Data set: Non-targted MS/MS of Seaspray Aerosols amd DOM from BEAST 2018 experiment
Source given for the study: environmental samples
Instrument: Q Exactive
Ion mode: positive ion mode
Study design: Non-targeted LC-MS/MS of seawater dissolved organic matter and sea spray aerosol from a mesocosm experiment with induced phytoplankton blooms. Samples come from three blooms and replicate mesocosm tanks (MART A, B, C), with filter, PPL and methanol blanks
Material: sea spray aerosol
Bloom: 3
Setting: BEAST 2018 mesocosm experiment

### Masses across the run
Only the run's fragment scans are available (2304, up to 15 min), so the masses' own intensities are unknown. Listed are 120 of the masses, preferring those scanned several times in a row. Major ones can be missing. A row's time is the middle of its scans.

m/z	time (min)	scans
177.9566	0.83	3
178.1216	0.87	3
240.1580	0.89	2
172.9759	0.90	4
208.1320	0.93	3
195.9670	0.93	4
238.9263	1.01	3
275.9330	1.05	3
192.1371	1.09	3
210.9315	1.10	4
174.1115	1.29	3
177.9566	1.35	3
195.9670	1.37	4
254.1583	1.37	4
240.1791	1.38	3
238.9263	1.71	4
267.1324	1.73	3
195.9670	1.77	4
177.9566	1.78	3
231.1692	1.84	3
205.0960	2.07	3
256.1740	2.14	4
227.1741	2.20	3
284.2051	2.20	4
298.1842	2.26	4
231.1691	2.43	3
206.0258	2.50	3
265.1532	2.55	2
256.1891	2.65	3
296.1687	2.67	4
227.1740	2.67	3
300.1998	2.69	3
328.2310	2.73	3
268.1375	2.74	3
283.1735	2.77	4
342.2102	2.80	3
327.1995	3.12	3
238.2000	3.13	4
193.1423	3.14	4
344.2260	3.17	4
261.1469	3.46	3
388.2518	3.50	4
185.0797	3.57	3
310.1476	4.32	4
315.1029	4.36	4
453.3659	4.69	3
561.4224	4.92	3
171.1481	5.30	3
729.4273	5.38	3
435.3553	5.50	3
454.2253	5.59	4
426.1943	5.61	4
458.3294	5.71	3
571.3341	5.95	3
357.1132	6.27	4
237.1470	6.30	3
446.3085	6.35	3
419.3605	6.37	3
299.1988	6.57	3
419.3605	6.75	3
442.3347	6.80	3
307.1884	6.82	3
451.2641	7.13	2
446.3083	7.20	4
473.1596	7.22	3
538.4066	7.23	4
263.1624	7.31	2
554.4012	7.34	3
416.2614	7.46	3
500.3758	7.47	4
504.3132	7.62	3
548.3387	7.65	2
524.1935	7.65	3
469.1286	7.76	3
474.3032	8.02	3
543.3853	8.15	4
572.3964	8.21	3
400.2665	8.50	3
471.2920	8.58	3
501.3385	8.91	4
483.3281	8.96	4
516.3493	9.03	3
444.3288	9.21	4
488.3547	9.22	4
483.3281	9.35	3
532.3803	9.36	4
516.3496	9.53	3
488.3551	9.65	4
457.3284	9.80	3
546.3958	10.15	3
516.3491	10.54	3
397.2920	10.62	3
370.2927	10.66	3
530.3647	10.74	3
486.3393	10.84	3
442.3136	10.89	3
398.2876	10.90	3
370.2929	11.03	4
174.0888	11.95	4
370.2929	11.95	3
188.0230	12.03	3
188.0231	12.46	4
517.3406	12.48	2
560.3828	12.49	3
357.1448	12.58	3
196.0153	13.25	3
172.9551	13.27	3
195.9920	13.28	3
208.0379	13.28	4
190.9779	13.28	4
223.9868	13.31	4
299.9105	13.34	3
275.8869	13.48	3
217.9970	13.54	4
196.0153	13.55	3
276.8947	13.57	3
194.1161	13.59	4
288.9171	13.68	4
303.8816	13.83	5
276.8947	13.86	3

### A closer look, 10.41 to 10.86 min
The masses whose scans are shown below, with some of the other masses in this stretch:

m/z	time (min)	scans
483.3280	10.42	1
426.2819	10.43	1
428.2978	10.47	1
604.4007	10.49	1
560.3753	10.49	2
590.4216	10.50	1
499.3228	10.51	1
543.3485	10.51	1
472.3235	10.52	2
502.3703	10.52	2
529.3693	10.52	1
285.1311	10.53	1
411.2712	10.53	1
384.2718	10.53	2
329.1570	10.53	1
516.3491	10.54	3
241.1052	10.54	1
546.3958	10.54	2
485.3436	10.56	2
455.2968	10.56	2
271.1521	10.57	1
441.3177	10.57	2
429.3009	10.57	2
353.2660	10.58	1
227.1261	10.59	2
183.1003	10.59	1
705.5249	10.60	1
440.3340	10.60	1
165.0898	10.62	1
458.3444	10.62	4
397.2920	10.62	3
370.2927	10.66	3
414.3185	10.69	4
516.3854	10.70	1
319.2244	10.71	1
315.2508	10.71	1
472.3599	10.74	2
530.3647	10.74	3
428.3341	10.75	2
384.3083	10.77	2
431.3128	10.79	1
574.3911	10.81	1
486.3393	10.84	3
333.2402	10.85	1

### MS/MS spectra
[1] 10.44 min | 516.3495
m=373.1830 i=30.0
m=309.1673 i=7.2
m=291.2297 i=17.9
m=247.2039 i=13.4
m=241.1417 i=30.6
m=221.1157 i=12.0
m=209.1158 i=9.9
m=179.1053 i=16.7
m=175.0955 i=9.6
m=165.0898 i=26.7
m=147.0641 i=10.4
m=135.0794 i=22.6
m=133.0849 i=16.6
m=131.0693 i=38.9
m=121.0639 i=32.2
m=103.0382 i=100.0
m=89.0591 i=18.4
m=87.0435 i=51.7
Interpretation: Tentatively CCCCCCCCCc1ccc(OCCOCCOCCOCCOCCOCC(=O)O)cc1 or a related isomer (C27H46O8, [M+NH4]+). Estimated probability 0.52.
Peaks: 87.0435 C4H7O2+; 103.0382 C4H7O3+; 121.0639 C8H9O+; 131.0693 C6H11O3+; 135.0794 C9H11O+; 147.0641 C6H11O4+; 165.0898 C10H13O2+; 175.0955 C8H15O4+; 179.1053 C11H15O2+; 209.1158 C12H17O3+; 221.1157 C13H17O3+; 241.1417 C13H21O4+; 247.2039 C17H27O+; 291.2297 C19H31O2+; 373.1830 C18H29O8+
Structure candidates for C27H46O8 [M+NH4]+, most likely first: CCCCCCCCCc1ccc(OCCOCCOCCOCCOCCOCC(=O)O)cc1 42%; CCC(C)CCC(CC)c1ccc(OCCOCCOCCOCCOCCOCC(=O)O)cc1 8%; not listed 50%

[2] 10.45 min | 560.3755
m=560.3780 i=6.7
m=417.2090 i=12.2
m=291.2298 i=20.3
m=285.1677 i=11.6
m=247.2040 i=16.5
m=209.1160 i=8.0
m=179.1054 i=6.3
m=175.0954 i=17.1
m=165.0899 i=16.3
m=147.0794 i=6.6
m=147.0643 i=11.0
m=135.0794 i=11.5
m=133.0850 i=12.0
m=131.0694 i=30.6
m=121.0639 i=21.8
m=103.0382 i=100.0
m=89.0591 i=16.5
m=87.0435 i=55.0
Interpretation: Tentatively CCCCCCCCCc1ccc(OCCOCCOCCOCCOCCOCCOCC(=O)O)cc1 or a related isomer (C29H50O9, [M+NH4]+). Estimated probability 0.52.
Peaks: 87.0435 C4H7O2+; 89.0591 C4H9O2+; 103.0382 C4H7O3+; 121.0639 C8H9O+; 131.0694 C6H11O3+; 133.0850 C6H13O3+; 135.0794 C9H11O+; 147.0643 C6H11O4+; 147.0794 C10H11O+; 165.0899 C10H13O2+; 175.0954 C8H15O4+; 179.1054 C11H15O2+; 209.1160 C12H17O3+; 247.2040 C17H27O+; 285.1677 C15H25O5+; 291.2298 C19H31O2+; 417.2090 C20H33O9+; 560.3780 C29H54NO9+ precursor
Structure candidates for C29H50O9 [M+NH4]+, most likely first: CCCCCCCCCc1ccc(OCCOCCOCCOCCOCCOCCOCC(=O)O)cc1 36%; CCC(C)CCC(CC)c1ccc(OCCOCCOCCOCCOCCOCCOCC(=O)O)cc1 8%; not listed 56%

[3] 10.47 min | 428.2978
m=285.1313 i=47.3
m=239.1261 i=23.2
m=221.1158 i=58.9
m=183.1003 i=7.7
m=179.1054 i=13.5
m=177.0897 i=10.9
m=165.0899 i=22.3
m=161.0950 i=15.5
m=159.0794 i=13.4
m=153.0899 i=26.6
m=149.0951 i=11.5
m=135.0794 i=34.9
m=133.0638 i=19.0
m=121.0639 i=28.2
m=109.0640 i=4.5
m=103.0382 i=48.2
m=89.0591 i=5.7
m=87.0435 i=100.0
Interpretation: Ion formula C23H42NO6+; adduct and structure open. Estimated probability 0.98.
Peaks: 87.0435 C4H7O2+; 103.0382 C4H7O3+; 109.0640 C7H9O+; 121.0639 C8H9O+; 133.0638 C9H9O+; 135.0794 C9H11O+; 149.0951 C10H13O+; 153.0899 C9H13O2+; 159.0794 C11H11O+; 161.0950 C11H13O+; 165.0899 C10H13O2+; 177.0897 C11H13O2+; 179.1054 C11H15O2+; 183.1003 C10H15O3+; 221.1158 C13H17O3+; 239.1261 C13H19O4+; 285.1313 C14H21O6+

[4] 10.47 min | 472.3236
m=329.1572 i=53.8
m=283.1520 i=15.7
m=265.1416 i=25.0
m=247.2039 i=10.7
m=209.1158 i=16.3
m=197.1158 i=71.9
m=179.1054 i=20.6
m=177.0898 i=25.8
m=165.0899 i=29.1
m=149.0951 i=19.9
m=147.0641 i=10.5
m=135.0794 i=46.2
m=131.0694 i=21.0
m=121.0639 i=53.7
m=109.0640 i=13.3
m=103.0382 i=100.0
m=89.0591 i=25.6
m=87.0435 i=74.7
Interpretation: Tentatively CCCCCCCCCc1ccc(OCCOCCOCCOCCOCC(=O)O)cc1 or a related isomer (C25H42O7, [M+NH4]+). Estimated probability 0.52.
Peaks: 87.0435 C4H7O2+; 103.0382 C4H7O3+; 109.0640 C7H9O+; 121.0639 C8H9O+; 131.0694 C6H11O3+; 135.0794 C9H11O+; 147.0641 C6H11O4+; 149.0951 C10H13O+; 165.0899 C10H13O2+; 177.0898 C11H13O2+; 179.1054 C11H15O2+; 197.1158 C11H17O3+; 209.1158 C12H17O3+; 247.2039 C17H27O+; 283.1520 C15H23O5+; 329.1572 C16H25O7+
Structure candidates for C25H42O7 [M+NH4]+, most likely first: CCCCCCCCCc1ccc(OCCOCCOCCOCCOCC(=O)O)cc1 21%; CCC(C)CCC(CC)c1ccc(OCCOCCOCCOCCOCC(=O)O)cc1 9%; CCCCCCC(C)(C)c1ccc(OCCOCCOCCOCCOCC(=O)O)cc1 (in silico) 5%; not listed 65%

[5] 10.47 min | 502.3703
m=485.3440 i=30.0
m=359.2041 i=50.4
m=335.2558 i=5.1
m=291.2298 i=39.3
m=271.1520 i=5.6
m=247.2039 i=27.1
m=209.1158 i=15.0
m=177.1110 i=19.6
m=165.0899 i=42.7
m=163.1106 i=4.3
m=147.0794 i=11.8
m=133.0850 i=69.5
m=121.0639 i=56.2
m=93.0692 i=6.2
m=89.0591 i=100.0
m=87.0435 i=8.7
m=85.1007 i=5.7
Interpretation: Ion C27H52NO7+, likely [M+NH4]+ of C27H48O7; structure open. Estimated probability 1.00. Class: Benzene and substituted derivatives.
Peaks: 85.1007 C6H13+; 87.0435 C4H7O2+; 93.0692 C7H9+; 121.0639 C8H9O+; 147.0794 C10H11O+; 163.1106 C11H15O+; 165.0899 C10H13O2+; 209.1158 C12H17O3+; 247.2039 C17H27O+; 271.1520 C14H23O5+; 359.2041 C18H31O7+; 485.3440 C27H49O7+ (loss of NH3)
Structure candidates for C27H48O7 [M+NH4]+, most likely first: CCCCCCC(C)(C)c1ccc(OCCOCCOCCOCCOCCOCCO)cc1 21%; CCCCCCCCCc1ccc(OCCOCCOCCOCCOCCOCCO)cc1 14%; not listed 65%

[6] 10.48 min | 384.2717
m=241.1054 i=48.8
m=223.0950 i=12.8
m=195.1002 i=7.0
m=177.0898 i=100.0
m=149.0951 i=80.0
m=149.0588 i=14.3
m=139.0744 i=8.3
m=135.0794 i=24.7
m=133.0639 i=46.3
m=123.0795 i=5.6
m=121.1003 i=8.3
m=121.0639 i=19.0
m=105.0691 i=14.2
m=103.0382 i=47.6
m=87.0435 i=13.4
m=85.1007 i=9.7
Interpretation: Ion C21H38NO5+, likely [M+NH4]+ of C21H34O5; structure open. Estimated probability 0.90.
Peaks: 85.1007 C6H13+; 87.0435 C4H7O2+; 103.0382 C4H7O3+; 105.0691 C8H9+; 121.0639 C8H9O+; 121.1003 C9H13+; 123.0795 C8H11O+; 133.0639 C9H9O+; 135.0794 C9H11O+; 139.0744 C8H11O2+; 149.0588 C9H9O2+; 149.0951 C10H13O+; 177.0898 C11H13O2+; 195.1002 C11H15O3+; 241.1054 C12H17O5+

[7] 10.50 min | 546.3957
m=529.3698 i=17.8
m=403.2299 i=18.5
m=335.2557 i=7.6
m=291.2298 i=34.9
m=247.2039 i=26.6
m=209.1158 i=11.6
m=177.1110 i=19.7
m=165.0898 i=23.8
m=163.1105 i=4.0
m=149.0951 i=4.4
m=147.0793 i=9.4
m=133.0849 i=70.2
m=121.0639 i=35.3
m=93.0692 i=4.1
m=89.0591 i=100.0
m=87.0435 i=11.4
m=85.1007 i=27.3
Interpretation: Tentatively CCCCCCCCCc1ccc(OCCOCCOCCOCCOCCOCCOCCO)cc1 or a related isomer (C29H52O8, [M+NH4]+). Estimated probability 0.52. Class: Benzene and substituted derivatives.
Peaks: 85.1007 C6H13+; 87.0435 C4H7O2+; 93.0692 C7H9+; 121.0639 C8H9O+; 147.0793 C10H11O+; 149.0951 C10H13O+; 163.1105 C11H15O+; 165.0898 C10H13O2+; 209.1158 C12H17O3+; 247.2039 C17H27O+; 291.2298 C19H31O2+; 403.2299 C20H35O8+; 529.3698 C29H53O8+ (loss of NH3)
Structure candidates for C29H52O8 [M+NH4]+, most likely first: CCCCCCCCCc1ccc(OCCOCCOCCOCCOCCOCCOCCO)cc1 22%; CCCCCCC(C)(C)c1ccc(OCCOCCOCCOCCOCCOCCOCCO)cc1 18%; not listed 60%

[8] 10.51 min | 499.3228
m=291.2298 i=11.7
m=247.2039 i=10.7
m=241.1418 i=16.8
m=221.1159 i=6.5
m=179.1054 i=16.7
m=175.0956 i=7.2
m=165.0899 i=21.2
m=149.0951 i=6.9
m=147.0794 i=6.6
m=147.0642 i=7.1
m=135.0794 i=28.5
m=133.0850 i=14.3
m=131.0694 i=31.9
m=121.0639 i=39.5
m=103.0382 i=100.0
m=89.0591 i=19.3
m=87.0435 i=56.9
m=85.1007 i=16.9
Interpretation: Comes out with scan 1, and the two masses fit one molecule, C27H46O8, as [M+NH4]+ there and [M+H]+ here. [M+H]+ of C27H46O8; best candidate, uncertain: CCCCCCCCCc1ccc(OCCOCCOCCOCCOCCOCC(=O)O)cc1. Estimated probability 0.57.
Peaks: 85.1007 C6H13+; 87.0435 C4H7O2+; 103.0382 C4H7O3+; 121.0639 C8H9O+; 131.0694 C6H11O3+; 135.0794 C9H11O+; 147.0642 C6H11O4+; 147.0794 C10H11O+; 149.0951 C10H13O+; 165.0899 C10H13O2+; 175.0956 C8H15O4+; 179.1054 C11H15O2+; 221.1159 C13H17O3+; 241.1418 C13H21O4+; 247.2039 C17H27O+; 291.2298 C19H31O2+
Structure candidates for C27H46O8 [M+H]+, most likely first: CCCCCCCCCc1ccc(OCCOCCOCCOCCOCCOCC(=O)O)cc1 57%; not listed 43%

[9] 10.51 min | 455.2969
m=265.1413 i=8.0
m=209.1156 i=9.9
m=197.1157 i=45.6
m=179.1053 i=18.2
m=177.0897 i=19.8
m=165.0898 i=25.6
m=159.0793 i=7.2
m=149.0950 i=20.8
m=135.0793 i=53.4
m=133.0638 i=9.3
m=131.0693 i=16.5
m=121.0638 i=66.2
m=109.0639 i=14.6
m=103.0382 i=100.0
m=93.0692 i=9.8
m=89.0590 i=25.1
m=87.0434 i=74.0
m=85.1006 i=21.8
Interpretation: Ion C25H43O7+, likely [M+H]+ of C25H42O7; structure open. Estimated probability 0.95.
Peaks: 85.1006 C6H13+; 87.0434 C4H7O2+; 93.0692 C7H9+; 103.0382 C4H7O3+; 109.0639 C7H9O+; 121.0638 C8H9O+; 131.0693 C6H11O3+; 133.0638 C9H9O+; 135.0793 C9H11O+; 149.0950 C10H13O+; 159.0793 C11H11O+; 165.0898 C10H13O2+; 177.0897 C11H13O2+; 179.1053 C11H15O2+; 197.1157 C11H17O3+; 209.1156 C12H17O3+; 265.1413 C15H21O4+
Structure candidates for C25H42O7 [M+H]+, most likely first: CCCCCCCCCc1ccc(OCCOCCOCCOCCOCC(=O)O)cc1 43%; CCC(C)CCC(CC)c1ccc(OCCOCCOCCOCCOCC(=O)O)cc1 7%; not listed 50%

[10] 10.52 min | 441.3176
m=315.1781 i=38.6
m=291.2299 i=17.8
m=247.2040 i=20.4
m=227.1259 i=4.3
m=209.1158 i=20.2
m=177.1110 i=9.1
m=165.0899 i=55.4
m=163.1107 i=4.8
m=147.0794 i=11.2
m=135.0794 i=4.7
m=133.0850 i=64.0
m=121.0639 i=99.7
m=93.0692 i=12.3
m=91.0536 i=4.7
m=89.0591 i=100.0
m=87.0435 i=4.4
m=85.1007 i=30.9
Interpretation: Ion C25H45O6+, likely [M+H]+ of C25H44O6; structure open. Estimated probability 0.99. Class: Benzene and substituted derivatives.
Peaks: 85.1007 C6H13+; 87.0435 C4H7O2+; 91.0536 C7H7+; 93.0692 C7H9+; 121.0639 C8H9O+; 135.0794 C9H11O+; 147.0794 C10H11O+; 163.1107 C11H15O+; 165.0899 C10H13O2+; 209.1158 C12H17O3+; 227.1259 C12H19O4+; 247.2040 C17H27O+; 291.2299 C19H31O2+; 315.1781 C16H27O6+
Structure candidates for C25H44O6 [M+H]+, most likely first: CCCCCCC(C)(C)c1ccc(OCCOCCOCCOCCOCCO)cc1 23%; CCCCCCCCCc1ccc(OCCOCCOCCOCCOCCO)cc1 22%; not listed 55%

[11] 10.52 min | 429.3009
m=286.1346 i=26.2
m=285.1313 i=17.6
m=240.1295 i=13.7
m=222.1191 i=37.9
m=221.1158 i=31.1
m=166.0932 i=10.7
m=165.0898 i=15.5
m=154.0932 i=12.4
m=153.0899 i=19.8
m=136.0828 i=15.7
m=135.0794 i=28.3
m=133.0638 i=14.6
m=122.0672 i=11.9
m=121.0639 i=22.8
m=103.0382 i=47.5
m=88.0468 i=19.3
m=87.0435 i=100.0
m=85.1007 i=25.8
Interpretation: Ion C23H42NO6+, likely [M+NH4]+ of C23H38O6; structure open. The selected precursor is its M+1 isotope peak. Estimated probability 0.80.

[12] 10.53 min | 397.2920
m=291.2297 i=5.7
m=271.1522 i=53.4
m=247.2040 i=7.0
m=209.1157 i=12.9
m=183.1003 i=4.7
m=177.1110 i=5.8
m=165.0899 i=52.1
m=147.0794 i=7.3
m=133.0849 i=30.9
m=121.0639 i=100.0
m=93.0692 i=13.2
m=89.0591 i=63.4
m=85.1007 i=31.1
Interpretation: Ion C23H41O5+, likely [M+H]+ of C23H40O5; structure open. Estimated probability 1.00.
Peaks: 85.1007 C6H13+; 93.0692 C7H9+; 121.0639 C8H9O+; 147.0794 C10H11O+; 165.0899 C10H13O2+; 183.1003 C10H15O3+; 209.1157 C12H17O3+; 247.2040 C17H27O+; 271.1522 C14H23O5+; 291.2297 C19H31O2+
Structure candidates for C23H40O5 [M+H]+, most likely first: CCCCCCC(C)(C)c1ccc(OCCOCCOCCOCCO)cc1 25%; nonoxynol 4, CCCCCCCCCc1ccc(OCCOCCOCCOCCO)cc1 19%; not listed 56%

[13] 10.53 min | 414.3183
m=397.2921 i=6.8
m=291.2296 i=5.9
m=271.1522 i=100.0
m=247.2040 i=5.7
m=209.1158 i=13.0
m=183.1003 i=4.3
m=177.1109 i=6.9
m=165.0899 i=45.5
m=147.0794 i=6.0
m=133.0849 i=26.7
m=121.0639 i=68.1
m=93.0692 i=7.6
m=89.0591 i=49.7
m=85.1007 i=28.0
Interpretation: Ion C23H44NO5+, likely [M+NH4]+ of C23H40O5; structure open. Estimated probability 1.00.
Peaks: 85.1007 C6H13+; 93.0692 C7H9+; 121.0639 C8H9O+; 147.0794 C10H11O+; 165.0899 C10H13O2+; 183.1003 C10H15O3+; 209.1158 C12H17O3+; 271.1522 C14H23O5+; 397.2921 C23H41O5+ (loss of NH3)

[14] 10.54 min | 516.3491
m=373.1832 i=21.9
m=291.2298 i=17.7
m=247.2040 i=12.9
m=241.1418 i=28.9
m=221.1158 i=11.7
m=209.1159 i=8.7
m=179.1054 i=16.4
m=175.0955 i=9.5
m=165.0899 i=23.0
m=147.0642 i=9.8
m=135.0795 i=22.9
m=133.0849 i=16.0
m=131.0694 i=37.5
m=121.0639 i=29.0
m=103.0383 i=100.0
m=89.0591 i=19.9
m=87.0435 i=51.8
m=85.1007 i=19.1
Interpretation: Tentatively CCCCCCCCCc1ccc(OCCOCCOCCOCCOCCOCC(=O)O)cc1 or a related isomer (C27H46O8, [M+NH4]+). Estimated probability 0.52.
Peaks: 85.1007 C6H13+; 87.0435 C4H7O2+; 103.0383 C4H7O3+; 121.0639 C8H9O+; 131.0694 C6H11O3+; 135.0795 C9H11O+; 147.0642 C6H11O4+; 165.0899 C10H13O2+; 175.0955 C8H15O4+; 179.1054 C11H15O2+; 209.1159 C12H17O3+; 221.1158 C13H17O3+; 241.1418 C13H21O4+; 247.2040 C17H27O+; 291.2298 C19H31O2+; 373.1832 C18H29O8+
Structure candidates for C27H46O8 [M+NH4]+, most likely first: CCCCCCCCCc1ccc(OCCOCCOCCOCCOCCOCC(=O)O)cc1 42%; CCC(C)CCC(CC)c1ccc(OCCOCCOCCOCCOCCOCC(=O)O)cc1 8%; not listed 50%

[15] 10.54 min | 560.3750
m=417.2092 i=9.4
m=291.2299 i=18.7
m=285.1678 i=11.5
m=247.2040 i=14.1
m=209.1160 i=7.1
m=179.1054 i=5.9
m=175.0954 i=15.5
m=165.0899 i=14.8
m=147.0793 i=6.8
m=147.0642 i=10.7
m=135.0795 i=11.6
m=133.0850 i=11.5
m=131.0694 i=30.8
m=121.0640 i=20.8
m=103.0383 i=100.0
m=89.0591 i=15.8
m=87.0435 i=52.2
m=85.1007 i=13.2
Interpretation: Tentatively CCCCCCCCCc1ccc(OCCOCCOCCOCCOCCOCCOCC(=O)O)cc1 or a related isomer (C29H50O9, [M+NH4]+). Estimated probability 0.52.
Peaks: 85.1007 C6H13+; 87.0435 C4H7O2+; 89.0591 C4H9O2+; 103.0383 C4H7O3+; 121.0640 C8H9O+; 131.0694 C6H11O3+; 133.0850 C6H13O3+; 135.0795 C9H11O+; 147.0642 C6H11O4+; 147.0793 C10H11O+; 165.0899 C10H13O2+; 175.0954 C8H15O4+; 179.1054 C11H15O2+; 209.1160 C12H17O3+; 247.2040 C17H27O+; 285.1678 C15H25O5+; 291.2299 C19H31O2+; 417.2092 C20H33O9+
Structure candidates for C29H50O9 [M+NH4]+, most likely first: CCCCCCCCCc1ccc(OCCOCCOCCOCCOCCOCCOCC(=O)O)cc1 36%; CCC(C)CCC(CC)c1ccc(OCCOCCOCCOCCOCCOCCOCC(=O)O)cc1 8%; not listed 56%

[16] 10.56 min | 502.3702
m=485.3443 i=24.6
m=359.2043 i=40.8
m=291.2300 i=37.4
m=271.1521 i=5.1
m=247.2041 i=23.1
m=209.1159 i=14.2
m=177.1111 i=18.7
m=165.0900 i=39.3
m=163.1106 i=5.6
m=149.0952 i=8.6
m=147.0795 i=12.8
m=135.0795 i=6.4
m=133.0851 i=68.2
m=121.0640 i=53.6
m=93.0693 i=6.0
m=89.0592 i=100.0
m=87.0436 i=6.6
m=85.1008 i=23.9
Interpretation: Ion C27H52NO7+, likely [M+NH4]+ of C27H48O7; structure open. Estimated probability 1.00. Class: Benzene and substituted derivatives.
Peaks: 85.1008 C6H13+; 87.0436 C4H7O2+; 93.0693 C7H9+; 121.0640 C8H9O+; 135.0795 C9H11O+; 147.0795 C10H11O+; 149.0952 C10H13O+; 163.1106 C11H15O+; 165.0900 C10H13O2+; 209.1159 C12H17O3+; 247.2041 C17H27O+; 271.1521 C14H23O5+; 359.2043 C18H31O7+; 485.3443 C27H49O7+ (loss of NH3)
Structure candidates for C27H48O7 [M+NH4]+, most likely first: CCCCCCC(C)(C)c1ccc(OCCOCCOCCOCCOCCOCCO)cc1 21%; CCCCCCCCCc1ccc(OCCOCCOCCOCCOCCOCCO)cc1 14%; not listed 65%

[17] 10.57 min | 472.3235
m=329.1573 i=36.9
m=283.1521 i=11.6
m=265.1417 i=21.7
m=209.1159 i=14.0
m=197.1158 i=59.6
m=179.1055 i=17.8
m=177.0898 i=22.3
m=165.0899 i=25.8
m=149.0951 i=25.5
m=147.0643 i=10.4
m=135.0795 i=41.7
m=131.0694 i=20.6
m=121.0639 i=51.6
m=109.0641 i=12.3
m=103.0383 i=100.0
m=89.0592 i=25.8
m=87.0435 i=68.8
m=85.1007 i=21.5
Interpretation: Tentatively CCCCCCCCCc1ccc(OCCOCCOCCOCCOCC(=O)O)cc1 or a related isomer (C25H42O7, [M+NH4]+). Estimated probability 0.52.
Peaks: 85.1007 C6H13+; 87.0435 C4H7O2+; 103.0383 C4H7O3+; 109.0641 C7H9O+; 121.0639 C8H9O+; 131.0694 C6H11O3+; 135.0795 C9H11O+; 147.0643 C6H11O4+; 149.0951 C10H13O+; 165.0899 C10H13O2+; 177.0898 C11H13O2+; 179.1055 C11H15O2+; 197.1158 C11H17O3+; 209.1159 C12H17O3+; 283.1521 C15H23O5+; 329.1573 C16H25O7+
Structure candidates for C25H42O7 [M+NH4]+, most likely first: CCCCCCCCCc1ccc(OCCOCCOCCOCCOCC(=O)O)cc1 21%; CCC(C)CCC(CC)c1ccc(OCCOCCOCCOCCOCC(=O)O)cc1 9%; CCCCCCC(C)(C)c1ccc(OCCOCCOCCOCCOCC(=O)O)cc1 (in silico) 5%; not listed 65%

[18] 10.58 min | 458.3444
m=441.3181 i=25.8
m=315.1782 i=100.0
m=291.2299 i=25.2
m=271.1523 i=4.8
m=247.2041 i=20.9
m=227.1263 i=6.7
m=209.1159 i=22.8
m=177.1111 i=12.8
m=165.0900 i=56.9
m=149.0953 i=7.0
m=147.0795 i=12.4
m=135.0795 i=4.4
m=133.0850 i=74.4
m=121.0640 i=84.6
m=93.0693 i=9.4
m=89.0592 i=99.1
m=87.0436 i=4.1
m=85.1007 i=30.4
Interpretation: Ion C25H48NO6+, likely [M+NH4]+ of C25H44O6; structure open. Estimated probability 1.00. Class: Benzene and substituted derivatives.
Peaks: 85.1007 C6H13+; 87.0436 C4H7O2+; 93.0693 C7H9+; 121.0640 C8H9O+; 135.0795 C9H11O+; 147.0795 C10H11O+; 149.0953 C10H13O+; 165.0900 C10H13O2+; 209.1159 C12H17O3+; 227.1263 C12H19O4+; 247.2041 C17H27O+; 271.1523 C14H23O5+; 315.1782 C16H27O6+; 441.3181 C25H45O6+ (loss of NH3)
Structure candidates for C25H44O6 [M+NH4]+, most likely first: CCCCCCC(C)(C)c1ccc(OCCOCCOCCOCCOCCO)cc1 28%; CCCCCCCCCc1ccc(OCCOCCOCCOCCOCCO)cc1 14%; not listed 58%

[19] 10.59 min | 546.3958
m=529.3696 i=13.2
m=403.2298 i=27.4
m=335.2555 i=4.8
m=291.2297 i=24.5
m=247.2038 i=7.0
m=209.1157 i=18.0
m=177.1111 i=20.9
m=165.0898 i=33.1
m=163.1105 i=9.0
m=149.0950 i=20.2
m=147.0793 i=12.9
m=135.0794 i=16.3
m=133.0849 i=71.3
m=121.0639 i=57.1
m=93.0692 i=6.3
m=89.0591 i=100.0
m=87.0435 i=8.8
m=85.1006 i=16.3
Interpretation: Tentatively CCCCCCCCCc1ccc(OCCOCCOCCOCCOCCOCCOCCO)cc1 or a related isomer (C29H52O8, [M+NH4]+). Estimated probability 0.52. Class: Benzene and substituted derivatives.
Peaks: 85.1006 C6H13+; 87.0435 C4H7O2+; 93.0692 C7H9+; 121.0639 C8H9O+; 135.0794 C9H11O+; 147.0793 C10H11O+; 149.0950 C10H13O+; 163.1105 C11H15O+; 165.0898 C10H13O2+; 209.1157 C12H17O3+; 247.2038 C17H27O+; 291.2297 C19H31O2+; 403.2298 C20H35O8+; 529.3696 C29H53O8+ (loss of NH3)
Structure candidates for C29H52O8 [M+NH4]+, most likely first: CCCCCCCCCc1ccc(OCCOCCOCCOCCOCCOCCOCCO)cc1 22%; CCCCCCC(C)(C)c1ccc(OCCOCCOCCOCCOCCOCCOCCO)cc1 18%; not listed 60%

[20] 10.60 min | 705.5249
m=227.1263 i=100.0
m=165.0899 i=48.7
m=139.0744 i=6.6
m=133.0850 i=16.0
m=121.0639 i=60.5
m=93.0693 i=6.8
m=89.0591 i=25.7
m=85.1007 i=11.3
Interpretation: Ion C42H73O8+, likely [2M+H]+ of C21H36O4; structure open. This ion alone may not settle the call. Estimated probability 0.83.
Peaks: 85.1007 C6H13+; 93.0693 C7H9+; 121.0639 C8H9O+; 139.0744 C8H11O2+; 165.0899 C10H13O2+; 227.1263 C12H19O4+

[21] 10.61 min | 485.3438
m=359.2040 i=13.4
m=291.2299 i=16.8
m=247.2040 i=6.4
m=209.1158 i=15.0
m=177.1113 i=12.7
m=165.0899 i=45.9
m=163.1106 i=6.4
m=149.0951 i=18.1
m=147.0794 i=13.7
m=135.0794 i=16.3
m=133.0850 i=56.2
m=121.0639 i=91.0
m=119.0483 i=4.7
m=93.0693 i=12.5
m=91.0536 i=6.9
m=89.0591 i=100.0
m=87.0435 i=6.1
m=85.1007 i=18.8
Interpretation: Tentatively CCCCCCCCCc1ccc(OCCOCCOCCOCCOCCOCCO)cc1 or a related isomer (C27H48O7, [M+H]+). Estimated probability 0.51. Class: Benzene and substituted derivatives.
Peaks: 85.1007 C6H13+; 87.0435 C4H7O2+; 91.0536 C7H7+; 93.0693 C7H9+; 119.0483 C8H7O+; 121.0639 C8H9O+; 135.0794 C9H11O+; 147.0794 C10H11O+; 149.0951 C10H13O+; 163.1106 C11H15O+; 165.0899 C10H13O2+; 209.1158 C12H17O3+; 247.2040 C17H27O+; 291.2299 C19H31O2+; 359.2040 C18H31O7+
Structure candidates for C27H48O7 [M+H]+, most likely first: CCCCCCCCCc1ccc(OCCOCCOCCOCCOCCOCCO)cc1 12%; CCCCCCC(C)(C)c1ccc(OCCOCCOCCOCCOCCOCCO)cc1 12%; not listed 76%

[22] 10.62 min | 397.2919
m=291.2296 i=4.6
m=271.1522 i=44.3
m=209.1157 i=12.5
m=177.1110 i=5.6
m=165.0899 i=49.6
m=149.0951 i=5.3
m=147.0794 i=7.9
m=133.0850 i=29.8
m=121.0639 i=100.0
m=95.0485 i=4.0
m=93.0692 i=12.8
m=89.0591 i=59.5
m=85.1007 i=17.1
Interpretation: Ion C23H41O5+, likely [M+H]+ of C23H40O5; structure open. Estimated probability 1.00.
Peaks: 85.1007 C6H13+; 93.0692 C7H9+; 95.0485 C6H7O+; 121.0639 C8H9O+; 147.0794 C10H11O+; 149.0951 C10H13O+; 165.0899 C10H13O2+; 209.1157 C12H17O3+; 271.1522 C14H23O5+; 291.2296 C19H31O2+
Structure candidates for C23H40O5 [M+H]+, most likely first: CCCCCCC(C)(C)c1ccc(OCCOCCOCCOCCO)cc1 25%; nonoxynol 4, CCCCCCCCCc1ccc(OCCOCCOCCOCCO)cc1 19%; not listed 56%

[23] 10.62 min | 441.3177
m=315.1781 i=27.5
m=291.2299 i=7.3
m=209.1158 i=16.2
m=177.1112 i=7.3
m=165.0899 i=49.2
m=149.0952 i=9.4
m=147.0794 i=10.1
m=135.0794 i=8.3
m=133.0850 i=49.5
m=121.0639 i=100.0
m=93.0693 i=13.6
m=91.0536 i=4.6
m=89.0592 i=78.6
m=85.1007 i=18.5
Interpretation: Ion C25H45O6+, likely [M+H]+ of C25H44O6; structure open. Estimated probability 0.98. Class: Benzene and substituted derivatives.
Peaks: 85.1007 C6H13+; 91.0536 C7H7+; 93.0693 C7H9+; 121.0639 C8H9O+; 135.0794 C9H11O+; 147.0794 C10H11O+; 149.0952 C10H13O+; 165.0899 C10H13O2+; 209.1158 C12H17O3+; 291.2299 C19H31O2+; 315.1781 C16H27O6+
Structure candidates for C25H44O6 [M+H]+, most likely first: CCCCCCC(C)(C)c1ccc(OCCOCCOCCOCCOCCO)cc1 23%; CCCCCCCCCc1ccc(OCCOCCOCCOCCOCCO)cc1 22%; not listed 55%

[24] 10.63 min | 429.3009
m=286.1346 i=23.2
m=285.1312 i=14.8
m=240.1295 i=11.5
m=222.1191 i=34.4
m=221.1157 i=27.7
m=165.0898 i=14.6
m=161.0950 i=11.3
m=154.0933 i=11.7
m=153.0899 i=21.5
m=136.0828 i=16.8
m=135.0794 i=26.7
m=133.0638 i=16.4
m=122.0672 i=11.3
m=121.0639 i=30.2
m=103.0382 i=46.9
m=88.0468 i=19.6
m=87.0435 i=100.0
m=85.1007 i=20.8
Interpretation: By mass alone: 135.0794 C9H11O+, 121.0639 C8H9O+, 103.0382 C4H7O3+, 87.0435 C4H7O2+, 85.1007 C6H13+.

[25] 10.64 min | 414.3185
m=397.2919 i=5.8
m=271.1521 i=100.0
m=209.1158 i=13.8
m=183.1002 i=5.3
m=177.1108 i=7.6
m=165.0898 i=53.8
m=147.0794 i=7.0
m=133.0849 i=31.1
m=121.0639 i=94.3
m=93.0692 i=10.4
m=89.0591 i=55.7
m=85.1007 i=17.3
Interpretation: Ion C23H44NO5+, likely [M+NH4]+ of C23H40O5; structure open. Estimated probability 1.00.
Peaks: 85.1007 C6H13+; 93.0692 C7H9+; 121.0639 C8H9O+; 147.0794 C10H11O+; 165.0898 C10H13O2+; 183.1002 C10H15O3+; 209.1158 C12H17O3+; 271.1521 C14H23O5+; 397.2919 C23H41O5+ (loss of NH3)

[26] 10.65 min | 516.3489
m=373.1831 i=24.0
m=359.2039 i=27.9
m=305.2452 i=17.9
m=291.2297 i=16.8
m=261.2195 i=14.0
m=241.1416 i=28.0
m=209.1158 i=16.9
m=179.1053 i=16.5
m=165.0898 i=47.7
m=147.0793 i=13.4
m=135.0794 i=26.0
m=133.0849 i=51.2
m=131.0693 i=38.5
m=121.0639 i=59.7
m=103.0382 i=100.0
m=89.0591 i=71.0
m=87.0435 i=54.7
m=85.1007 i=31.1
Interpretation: Tentatively CCCCCCCCCc1ccc(OCCOCCOCCOCCOCCOCC(=O)O)cc1 or a related isomer (C27H46O8, [M+NH4]+). Estimated probability 0.52.
Peaks: 85.1007 C6H13+; 87.0435 C4H7O2+; 103.0382 C4H7O3+; 121.0639 C8H9O+; 131.0693 C6H11O3+; 135.0794 C9H11O+; 147.0793 C10H11O+; 165.0898 C10H13O2+; 179.1053 C11H15O2+; 209.1158 C12H17O3+; 241.1416 C13H21O4+; 261.2195 C18H29O+; 291.2297 C19H31O2+; 305.2452 C20H33O2+; 359.2039 C18H31O7+; 373.1831 C18H29O8+
Structure candidates for C27H46O8 [M+NH4]+, most likely first: CCCCCCCCCc1ccc(OCCOCCOCCOCCOCCOCC(=O)O)cc1 42%; CCC(C)CCC(CC)c1ccc(OCCOCCOCCOCCOCCOCC(=O)O)cc1 8%; not listed 50%

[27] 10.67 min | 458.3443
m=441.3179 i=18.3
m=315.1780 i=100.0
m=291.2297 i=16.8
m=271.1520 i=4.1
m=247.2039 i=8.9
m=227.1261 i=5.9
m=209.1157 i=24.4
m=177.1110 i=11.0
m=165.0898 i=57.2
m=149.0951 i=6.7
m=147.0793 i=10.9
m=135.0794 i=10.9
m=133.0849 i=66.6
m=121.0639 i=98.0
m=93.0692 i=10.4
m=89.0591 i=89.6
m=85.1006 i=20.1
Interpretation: Ion C25H48NO6+, likely [M+NH4]+ of C25H44O6; structure open. Estimated probability 1.00. Class: Benzene and substituted derivatives.
Peaks: 85.1006 C6H13+; 93.0692 C7H9+; 121.0639 C8H9O+; 135.0794 C9H11O+; 147.0793 C10H11O+; 149.0951 C10H13O+; 165.0898 C10H13O2+; 209.1157 C12H17O3+; 227.1261 C12H19O4+; 247.2039 C17H27O+; 271.1520 C14H23O5+; 315.1780 C16H27O6+; 441.3179 C25H45O6+ (loss of NH3)
Structure candidates for C25H44O6 [M+NH4]+, most likely first: CCCCCCC(C)(C)c1ccc(OCCOCCOCCOCCOCCO)cc1 28%; CCCCCCCCCc1ccc(OCCOCCOCCOCCOCCO)cc1 14%; not listed 58%

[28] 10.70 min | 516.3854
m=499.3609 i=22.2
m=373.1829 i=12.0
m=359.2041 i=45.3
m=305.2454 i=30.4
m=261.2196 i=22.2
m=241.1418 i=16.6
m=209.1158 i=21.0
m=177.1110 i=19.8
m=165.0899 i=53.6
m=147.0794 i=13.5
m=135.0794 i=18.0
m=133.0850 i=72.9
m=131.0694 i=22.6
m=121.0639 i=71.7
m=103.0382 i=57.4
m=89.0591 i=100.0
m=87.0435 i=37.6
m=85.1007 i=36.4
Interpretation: Tentatively CCCCCCCCCCc1ccc(OCCOCCOCCOCCOCCOCCO)cc1 or a related isomer (C28H50O7, [M+NH4]+). Estimated probability 0.52.
Peaks: 85.1007 C6H13+; 87.0435 C4H7O2+; 103.0382 C4H7O3+; 121.0639 C8H9O+; 131.0694 C6H11O3+; 135.0794 C9H11O+; 147.0794 C10H11O+; 165.0899 C10H13O2+; 209.1158 C12H17O3+; 241.1418 C13H21O4+; 261.2196 C18H29O+; 359.2041 C18H31O7+; 499.3609 C28H51O7+ (loss of NH3)
Structure candidates for C28H50O7 [M+NH4]+, most likely first: CCCCCCCCCCc1ccc(OCCOCCOCCOCCOCCOCCO)cc1 30%; CCCCCCCC(C)(C)c1ccc(OCCOCCOCCOCCOCCOCCO)cc1 (in silico) 3%; not listed 67%

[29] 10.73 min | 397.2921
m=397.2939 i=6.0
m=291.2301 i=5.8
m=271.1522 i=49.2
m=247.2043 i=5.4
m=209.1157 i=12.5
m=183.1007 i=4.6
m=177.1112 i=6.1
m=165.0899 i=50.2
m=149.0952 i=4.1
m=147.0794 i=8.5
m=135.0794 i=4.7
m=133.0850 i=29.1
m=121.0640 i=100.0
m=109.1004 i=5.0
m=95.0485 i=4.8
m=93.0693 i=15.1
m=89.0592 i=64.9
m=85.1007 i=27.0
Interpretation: Ion C23H41O5+, likely [M+H]+ of C23H40O5; structure open. Estimated probability 1.00.
Peaks: 85.1007 C6H13+; 93.0693 C7H9+; 95.0485 C6H7O+; 109.1004 C8H13+; 121.0640 C8H9O+; 135.0794 C9H11O+; 147.0794 C10H11O+; 149.0952 C10H13O+; 165.0899 C10H13O2+; 183.1007 C10H15O3+; 209.1157 C12H17O3+; 247.2043 C17H27O+; 271.1522 C14H23O5+; 291.2301 C19H31O2+; 397.2939 C23H41O5+ precursor
Structure candidates for C23H40O5 [M+H]+, most likely first: CCCCCCC(C)(C)c1ccc(OCCOCCOCCOCCO)cc1 25%; nonoxynol 4, CCCCCCCCCc1ccc(OCCOCCOCCOCCO)cc1 19%; not listed 56%

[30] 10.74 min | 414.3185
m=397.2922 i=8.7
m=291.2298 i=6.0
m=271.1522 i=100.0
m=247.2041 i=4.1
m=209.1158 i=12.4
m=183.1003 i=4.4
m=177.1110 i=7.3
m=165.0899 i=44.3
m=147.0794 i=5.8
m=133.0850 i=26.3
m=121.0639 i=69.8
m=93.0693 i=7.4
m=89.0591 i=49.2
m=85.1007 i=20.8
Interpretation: Ion C23H44NO5+, likely [M+NH4]+ of C23H40O5; structure open. Estimated probability 1.00.
Peaks: 85.1007 C6H13+; 93.0693 C7H9+; 121.0639 C8H9O+; 147.0794 C10H11O+; 165.0899 C10H13O2+; 183.1003 C10H15O3+; 209.1158 C12H17O3+; 271.1522 C14H23O5+; 397.2922 C23H41O5+ (loss of NH3)

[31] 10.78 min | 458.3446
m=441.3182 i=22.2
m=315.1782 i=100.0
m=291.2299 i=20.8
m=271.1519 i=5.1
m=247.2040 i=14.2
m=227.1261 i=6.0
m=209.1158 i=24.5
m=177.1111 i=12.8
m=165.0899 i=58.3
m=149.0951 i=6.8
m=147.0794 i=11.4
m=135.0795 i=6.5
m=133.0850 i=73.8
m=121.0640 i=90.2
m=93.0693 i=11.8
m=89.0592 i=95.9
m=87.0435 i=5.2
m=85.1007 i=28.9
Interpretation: Ion C25H48NO6+, likely [M+NH4]+ of C25H44O6; structure open. Estimated probability 1.00. Class: Benzene and substituted derivatives.
Peaks: 85.1007 C6H13+; 87.0435 C4H7O2+; 93.0693 C7H9+; 121.0640 C8H9O+; 135.0795 C9H11O+; 147.0794 C10H11O+; 149.0951 C10H13O+; 165.0899 C10H13O2+; 209.1158 C12H17O3+; 227.1261 C12H19O4+; 247.2040 C17H27O+; 271.1519 C14H23O5+; 315.1782 C16H27O6+; 441.3182 C25H45O6+ (loss of NH3)
Structure candidates for C25H44O6 [M+NH4]+, most likely first: CCCCCCC(C)(C)c1ccc(OCCOCCOCCOCCOCCO)cc1 28%; CCCCCCCCCc1ccc(OCCOCCOCCOCCOCCO)cc1 14%; not listed 58%

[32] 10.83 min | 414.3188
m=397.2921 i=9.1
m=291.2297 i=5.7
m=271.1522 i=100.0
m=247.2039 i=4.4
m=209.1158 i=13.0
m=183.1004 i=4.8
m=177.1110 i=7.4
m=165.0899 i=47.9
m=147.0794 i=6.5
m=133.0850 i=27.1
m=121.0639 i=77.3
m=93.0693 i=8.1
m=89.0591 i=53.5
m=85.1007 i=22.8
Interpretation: Ion C23H44NO5+, likely [M+NH4]+ of C23H40O5; structure open. Estimated probability 1.00.
Peaks: 85.1007 C6H13+; 93.0693 C7H9+; 121.0639 C8H9O+; 147.0794 C10H11O+; 165.0899 C10H13O2+; 183.1004 C10H15O3+; 209.1158 C12H17O3+; 271.1522 C14H23O5+; 397.2921 C23H41O5+ (loss of NH3)

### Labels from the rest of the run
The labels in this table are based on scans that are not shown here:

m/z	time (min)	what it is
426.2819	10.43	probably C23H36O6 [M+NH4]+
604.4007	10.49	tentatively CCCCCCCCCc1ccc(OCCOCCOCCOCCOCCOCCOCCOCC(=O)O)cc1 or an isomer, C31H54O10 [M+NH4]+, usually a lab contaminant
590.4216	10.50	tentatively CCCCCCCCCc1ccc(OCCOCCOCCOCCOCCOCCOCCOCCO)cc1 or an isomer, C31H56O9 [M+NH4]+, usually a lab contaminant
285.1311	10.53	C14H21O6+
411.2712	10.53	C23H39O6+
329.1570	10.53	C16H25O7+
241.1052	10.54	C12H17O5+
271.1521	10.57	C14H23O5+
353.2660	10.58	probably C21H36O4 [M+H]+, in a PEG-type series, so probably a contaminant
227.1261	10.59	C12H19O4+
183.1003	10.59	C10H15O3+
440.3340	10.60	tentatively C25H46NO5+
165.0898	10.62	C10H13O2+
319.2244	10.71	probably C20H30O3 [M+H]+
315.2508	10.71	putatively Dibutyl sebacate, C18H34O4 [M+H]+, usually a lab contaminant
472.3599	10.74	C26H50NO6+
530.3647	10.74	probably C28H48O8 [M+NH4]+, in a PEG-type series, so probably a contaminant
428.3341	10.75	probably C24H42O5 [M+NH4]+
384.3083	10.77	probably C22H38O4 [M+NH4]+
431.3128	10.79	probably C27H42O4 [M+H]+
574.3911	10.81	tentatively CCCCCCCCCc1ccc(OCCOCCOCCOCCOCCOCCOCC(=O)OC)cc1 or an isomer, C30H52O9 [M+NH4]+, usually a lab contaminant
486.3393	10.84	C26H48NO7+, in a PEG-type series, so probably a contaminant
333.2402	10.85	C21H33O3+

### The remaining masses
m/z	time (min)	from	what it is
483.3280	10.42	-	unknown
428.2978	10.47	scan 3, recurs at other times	C23H42NO6+ (perhaps background, or a peak's tail)
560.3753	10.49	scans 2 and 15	tentatively CCCCCCCCCc1ccc(OCCOCCOCCOCCOCCOCCOCC(=O)O)cc1 or an isomer, C29H50O9 [M+NH4]+, usually a lab contaminant
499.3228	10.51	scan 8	tentatively CCCCCCCCCc1ccc(OCCOCCOCCOCCOCCOCC(=O)O)cc1, C27H46O8 [M+H]+, usually a lab contaminant
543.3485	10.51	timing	probably [M+H]+ of the molecule that gives 560.3753 (C29H50O9), usually a lab contaminant
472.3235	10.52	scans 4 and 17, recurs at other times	tentatively CCCCCCCCCc1ccc(OCCOCCOCCOCCOCC(=O)O)cc1 or an isomer, C25H42O7 [M+NH4]+, usually a lab contaminant (perhaps background, or a peak's tail)
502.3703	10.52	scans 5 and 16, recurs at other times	probably C27H48O7 [M+NH4]+ (perhaps background, or a peak's tail)
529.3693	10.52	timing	probably [M+H]+ of the molecule that gives 546.3958 (tentatively CCCCCCCCCc1ccc(OCCOCCOCCOCCOCCOCCOCCO)cc1 or an isomer), usually a lab contaminant
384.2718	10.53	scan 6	probably C21H34O5 [M+NH4]+
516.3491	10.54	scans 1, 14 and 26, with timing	probably [M+NH4]+ of the molecule that gives 499.3228 (tentatively CCCCCCCCCc1ccc(OCCOCCOCCOCCOCCOCC(=O)O)cc1), usually a lab contaminant
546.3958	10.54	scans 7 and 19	tentatively CCCCCCCCCc1ccc(OCCOCCOCCOCCOCCOCCOCCO)cc1 or an isomer, C29H52O8 [M+NH4]+, usually a lab contaminant
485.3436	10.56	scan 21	tentatively CCCCCCCCCc1ccc(OCCOCCOCCOCCOCCOCCO)cc1 or an isomer, C27H48O7 [M+H]+, usually a lab contaminant
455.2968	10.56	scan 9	probably C25H42O7 [M+H]+
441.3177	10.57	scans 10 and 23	probably C25H44O6 [M+H]+, in a PEG-type series, so probably a contaminant
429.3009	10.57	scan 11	perhaps an isotope peak of C23H42NO6+
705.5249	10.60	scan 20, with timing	probably [2M+H]+ of the molecule that gives 353.2660 (C21H36O4), in a PEG-type series, so probably a contaminant
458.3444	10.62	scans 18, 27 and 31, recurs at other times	probably C25H44O6 [M+NH4]+ (perhaps background, or a peak's tail)
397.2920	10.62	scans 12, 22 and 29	probably C23H40O5 [M+H]+, in a PEG-type series, so probably a contaminant
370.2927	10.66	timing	probably [M+NH4]+ of the molecule that gives 353.2660 (C21H36O4), in a PEG-type series, so probably a contaminant
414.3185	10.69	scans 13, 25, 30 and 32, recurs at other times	probably C23H40O5 [M+NH4]+ (perhaps background, or a peak's tail)
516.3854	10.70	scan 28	tentatively CCCCCCCCCCc1ccc(OCCOCCOCCOCCOCCOCCO)cc1 or an isomer, C28H50O7 [M+NH4]+, usually a lab contaminant

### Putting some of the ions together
- At 10.49 min, 2 masses probably come from one molecule, tentatively CCCCCCCCCc1ccc(OCCOCCOCCOCCOCCOCCOCC(=O)O)cc1 or an isomer (C29H50O9), usually a lab contaminant: 560.3753 [M+NH4]+ and 543.3485 [M+H]+.
- At 10.51 min, 2 masses probably come from one molecule, tentatively CCCCCCCCCc1ccc(OCCOCCOCCOCCOCCOCC(=O)O)cc1 (C27H46O8), usually a lab contaminant: 499.3228 [M+H]+ and 516.3491 [M+NH4]+.
- At 10.54 min, 2 masses probably come from one molecule, tentatively CCCCCCCCCc1ccc(OCCOCCOCCOCCOCCOCCOCCO)cc1 or an isomer (C29H52O8), usually a lab contaminant: 546.3958 [M+NH4]+ and 529.3693 [M+H]+.
- At 10.58 min, 3 masses probably come from one molecule, C21H36O4, in a PEG-type series, so probably a contaminant: 353.2660 [M+H]+, 370.2927 [M+NH4]+ and 705.5249 [2M+H]+.